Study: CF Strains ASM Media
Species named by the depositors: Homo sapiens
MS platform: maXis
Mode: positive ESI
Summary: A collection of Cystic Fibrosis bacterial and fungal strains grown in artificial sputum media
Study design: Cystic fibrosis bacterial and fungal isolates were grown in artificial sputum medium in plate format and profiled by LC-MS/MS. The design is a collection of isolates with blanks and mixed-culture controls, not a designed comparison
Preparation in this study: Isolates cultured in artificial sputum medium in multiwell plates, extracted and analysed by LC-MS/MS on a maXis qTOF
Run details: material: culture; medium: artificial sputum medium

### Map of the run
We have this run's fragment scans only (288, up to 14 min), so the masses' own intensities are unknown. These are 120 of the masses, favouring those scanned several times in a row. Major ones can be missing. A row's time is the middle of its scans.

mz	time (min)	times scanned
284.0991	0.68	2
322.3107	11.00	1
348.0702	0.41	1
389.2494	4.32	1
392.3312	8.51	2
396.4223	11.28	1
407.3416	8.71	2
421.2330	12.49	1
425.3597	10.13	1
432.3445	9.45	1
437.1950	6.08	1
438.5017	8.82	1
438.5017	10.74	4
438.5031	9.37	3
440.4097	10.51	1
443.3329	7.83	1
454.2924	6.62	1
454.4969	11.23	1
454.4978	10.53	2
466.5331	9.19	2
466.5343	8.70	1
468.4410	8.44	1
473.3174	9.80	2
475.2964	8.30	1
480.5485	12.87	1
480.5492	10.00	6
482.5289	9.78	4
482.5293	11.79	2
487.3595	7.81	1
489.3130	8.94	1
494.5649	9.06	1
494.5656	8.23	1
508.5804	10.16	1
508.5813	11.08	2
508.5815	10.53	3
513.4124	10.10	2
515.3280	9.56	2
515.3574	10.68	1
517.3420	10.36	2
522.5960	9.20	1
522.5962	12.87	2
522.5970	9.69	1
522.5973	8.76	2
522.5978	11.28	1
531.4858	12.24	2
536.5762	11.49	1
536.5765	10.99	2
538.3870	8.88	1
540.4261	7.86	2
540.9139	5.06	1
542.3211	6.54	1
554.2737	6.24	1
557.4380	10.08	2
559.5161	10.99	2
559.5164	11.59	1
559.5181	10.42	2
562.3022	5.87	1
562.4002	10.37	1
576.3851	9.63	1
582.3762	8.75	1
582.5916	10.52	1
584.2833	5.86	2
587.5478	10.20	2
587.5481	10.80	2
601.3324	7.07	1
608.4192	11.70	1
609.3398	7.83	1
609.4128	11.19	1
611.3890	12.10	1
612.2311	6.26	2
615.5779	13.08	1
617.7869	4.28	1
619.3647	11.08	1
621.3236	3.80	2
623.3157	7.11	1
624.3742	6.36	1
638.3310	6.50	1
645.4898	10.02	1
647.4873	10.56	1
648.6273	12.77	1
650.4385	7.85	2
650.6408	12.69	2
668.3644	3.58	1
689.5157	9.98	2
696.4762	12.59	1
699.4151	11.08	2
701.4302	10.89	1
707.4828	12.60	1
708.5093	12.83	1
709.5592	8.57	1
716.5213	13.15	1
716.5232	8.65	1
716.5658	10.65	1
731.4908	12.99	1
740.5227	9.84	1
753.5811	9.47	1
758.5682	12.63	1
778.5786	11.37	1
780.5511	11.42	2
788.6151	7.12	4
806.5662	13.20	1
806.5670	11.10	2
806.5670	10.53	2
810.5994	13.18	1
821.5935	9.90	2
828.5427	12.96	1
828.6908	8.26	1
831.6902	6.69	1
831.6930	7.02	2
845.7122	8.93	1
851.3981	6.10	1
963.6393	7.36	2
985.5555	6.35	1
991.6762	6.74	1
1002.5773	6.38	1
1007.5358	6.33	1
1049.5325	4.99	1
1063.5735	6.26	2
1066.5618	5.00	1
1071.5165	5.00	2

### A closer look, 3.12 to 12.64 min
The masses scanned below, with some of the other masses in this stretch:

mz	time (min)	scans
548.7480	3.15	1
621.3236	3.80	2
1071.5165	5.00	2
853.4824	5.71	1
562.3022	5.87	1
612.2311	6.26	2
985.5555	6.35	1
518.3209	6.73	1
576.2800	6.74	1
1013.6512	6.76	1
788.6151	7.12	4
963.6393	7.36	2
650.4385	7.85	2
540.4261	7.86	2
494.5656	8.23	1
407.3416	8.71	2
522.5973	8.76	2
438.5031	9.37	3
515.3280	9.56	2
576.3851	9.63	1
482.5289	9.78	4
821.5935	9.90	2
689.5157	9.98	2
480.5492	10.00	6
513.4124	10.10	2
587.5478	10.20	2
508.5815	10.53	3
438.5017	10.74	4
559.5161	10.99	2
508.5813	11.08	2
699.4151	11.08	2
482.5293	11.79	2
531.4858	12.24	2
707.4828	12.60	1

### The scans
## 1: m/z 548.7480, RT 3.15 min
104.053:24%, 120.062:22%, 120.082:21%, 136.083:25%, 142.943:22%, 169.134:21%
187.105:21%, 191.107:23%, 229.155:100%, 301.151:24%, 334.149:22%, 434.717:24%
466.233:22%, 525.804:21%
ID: By mass alone: 120.082 C8H10N+. Often a marker: 120.082 (phenylalanine immonium); isomers are possible.

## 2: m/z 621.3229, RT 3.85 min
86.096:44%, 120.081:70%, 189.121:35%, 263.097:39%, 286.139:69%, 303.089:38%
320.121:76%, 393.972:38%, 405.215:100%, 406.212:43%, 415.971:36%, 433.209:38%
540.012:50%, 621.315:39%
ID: By mass alone: 120.081 C8H10N+, 86.096 C5H12N+. Often a marker: 120.081 (phenylalanine immonium), 86.096 (leucine or isoleucine immonium); isomers are possible.

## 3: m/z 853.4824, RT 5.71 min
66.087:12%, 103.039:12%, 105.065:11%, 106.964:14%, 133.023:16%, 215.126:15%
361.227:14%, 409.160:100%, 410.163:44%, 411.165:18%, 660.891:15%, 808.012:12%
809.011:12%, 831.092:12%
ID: By mass alone: 105.065 C3H9N2O2+, 103.039 C4H7O3+.

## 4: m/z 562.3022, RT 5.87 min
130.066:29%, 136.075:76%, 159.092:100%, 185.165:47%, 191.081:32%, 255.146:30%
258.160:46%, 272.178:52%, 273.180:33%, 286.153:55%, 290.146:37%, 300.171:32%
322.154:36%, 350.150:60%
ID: Tentative composition C31H40N5O5+. (p = 0.58).
Annotated peaks:
130.066: C9H8N+
136.075: C8H10NO+
159.092: C10H11N2+
185.165: C10H21N2O+
191.081: C10H11N2O2+
255.146: C11H19N4O3+
258.160: C15H20N3O+
273.180: C13H25N2O4+
290.146: C10H20N5O5+
300.171: C17H22N3O2+
350.150: C20H20N3O3+

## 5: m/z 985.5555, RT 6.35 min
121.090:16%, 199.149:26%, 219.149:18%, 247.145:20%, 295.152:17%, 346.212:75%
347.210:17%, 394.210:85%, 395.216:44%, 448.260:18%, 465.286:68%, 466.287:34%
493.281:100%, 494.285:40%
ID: Tentative composition C56H73N8O8+. (p = 0.58).
Annotated peaks:
199.149: C15H19+
219.149: C13H19N2O+
247.145: C14H19N2O2+
346.212: C19H28N3O3+

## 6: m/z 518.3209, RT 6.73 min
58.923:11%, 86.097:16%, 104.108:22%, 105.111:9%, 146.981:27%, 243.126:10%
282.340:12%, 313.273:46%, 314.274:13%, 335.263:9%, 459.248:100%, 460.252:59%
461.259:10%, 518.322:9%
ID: Probably LPC 16:0, C24H50NO7P, as [M+Na]+. (p = 0.89).
Annotated peaks:
86.097: C5H12N+
104.108: C5H14NO+
146.981: C2H5NaO4P+
313.273: C19H37O3+
459.248: C21H41NaO7P+
518.322: C24H50NNaO7P+ precursor

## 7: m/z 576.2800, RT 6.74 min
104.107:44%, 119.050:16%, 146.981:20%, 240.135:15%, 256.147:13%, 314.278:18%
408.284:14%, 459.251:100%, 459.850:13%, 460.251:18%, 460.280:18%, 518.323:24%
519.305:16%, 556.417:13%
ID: By mass alone: 104.107 C5H14NO+. Often a marker: 104.107 (choline); isomers are possible.

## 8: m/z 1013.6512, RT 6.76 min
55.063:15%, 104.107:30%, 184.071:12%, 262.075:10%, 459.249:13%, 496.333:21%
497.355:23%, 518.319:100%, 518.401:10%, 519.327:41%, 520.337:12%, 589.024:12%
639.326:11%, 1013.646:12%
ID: Comes out with scan 6, and the two masses fit one molecule, C24H50NO7P, as [M+Na]+ there and [2M+Na]+ here. Probably LPC 16:0, C24H50NO7P, as [2M+Na]+. Another ion of the same compound would help confirm this. (p = 0.88).
Annotated peaks:
104.107: C5H14NO+
1013.646: C48H100N2NaO14P2+ precursor

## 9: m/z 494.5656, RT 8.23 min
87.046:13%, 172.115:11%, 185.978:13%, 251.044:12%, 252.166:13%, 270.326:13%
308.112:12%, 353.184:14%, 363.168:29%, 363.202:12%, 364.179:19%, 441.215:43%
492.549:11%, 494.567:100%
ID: Tentative composition C34H72N+. This scan alone may not settle the call. Some main peaks are unassigned, so the spectrum may be mixed.

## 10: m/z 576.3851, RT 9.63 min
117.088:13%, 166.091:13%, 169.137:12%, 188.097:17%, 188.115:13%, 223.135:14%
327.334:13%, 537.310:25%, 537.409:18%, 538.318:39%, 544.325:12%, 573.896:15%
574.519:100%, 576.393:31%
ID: Unassigned.

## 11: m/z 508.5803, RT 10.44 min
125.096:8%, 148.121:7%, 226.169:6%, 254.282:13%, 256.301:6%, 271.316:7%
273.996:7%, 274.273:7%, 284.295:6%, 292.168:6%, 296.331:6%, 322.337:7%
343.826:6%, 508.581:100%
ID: Tentative composition C35H74N+. This scan alone may not settle the call.

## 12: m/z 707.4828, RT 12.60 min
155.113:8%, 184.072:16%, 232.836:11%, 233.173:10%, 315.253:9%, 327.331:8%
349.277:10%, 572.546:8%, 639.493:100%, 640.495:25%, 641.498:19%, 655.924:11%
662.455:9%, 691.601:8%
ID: Ranked ion formulas (unconfirmed): C37H72O10P+ 0.09.

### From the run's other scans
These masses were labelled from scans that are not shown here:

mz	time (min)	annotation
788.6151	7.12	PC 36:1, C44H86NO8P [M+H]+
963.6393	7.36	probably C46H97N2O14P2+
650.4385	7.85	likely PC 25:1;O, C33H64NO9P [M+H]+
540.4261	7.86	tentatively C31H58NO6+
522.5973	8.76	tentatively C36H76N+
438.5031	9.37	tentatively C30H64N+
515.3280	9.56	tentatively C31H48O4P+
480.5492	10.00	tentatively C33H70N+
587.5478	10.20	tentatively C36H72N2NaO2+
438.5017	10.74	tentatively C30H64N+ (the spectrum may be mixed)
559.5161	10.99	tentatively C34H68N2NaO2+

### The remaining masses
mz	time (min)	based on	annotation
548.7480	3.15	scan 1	unassigned
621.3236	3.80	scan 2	unassigned
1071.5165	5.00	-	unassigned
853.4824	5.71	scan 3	unassigned
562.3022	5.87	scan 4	tentatively C31H40N5O5+
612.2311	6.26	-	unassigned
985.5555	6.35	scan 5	tentatively C56H73N8O8+
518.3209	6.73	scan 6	likely LPC 16:0, C24H50NO7P [M+Na]+
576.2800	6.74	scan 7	unassigned
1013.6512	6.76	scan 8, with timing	probably [2M+Na]+ of the molecule that gives 518.3209 (likely LPC 16:0)
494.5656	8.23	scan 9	tentatively C34H72N+ (the spectrum may be mixed)
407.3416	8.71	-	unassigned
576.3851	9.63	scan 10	unassigned
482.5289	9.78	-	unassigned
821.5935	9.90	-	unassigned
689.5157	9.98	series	likely an ethoxylated polymer, in a series with steps of C2H4O
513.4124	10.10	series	likely an ethoxylated polymer, in a series with steps of C2H4O
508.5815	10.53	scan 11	tentatively C35H74N+
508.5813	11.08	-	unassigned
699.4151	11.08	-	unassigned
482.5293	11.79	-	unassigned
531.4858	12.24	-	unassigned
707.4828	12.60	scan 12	unassigned

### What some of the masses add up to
- At 6.73 min, 2 masses probably come from one molecule, likely LPC 16:0 (C24H50NO7P): 518.3209 [M+Na]+ and 1013.6512 [2M+Na]+.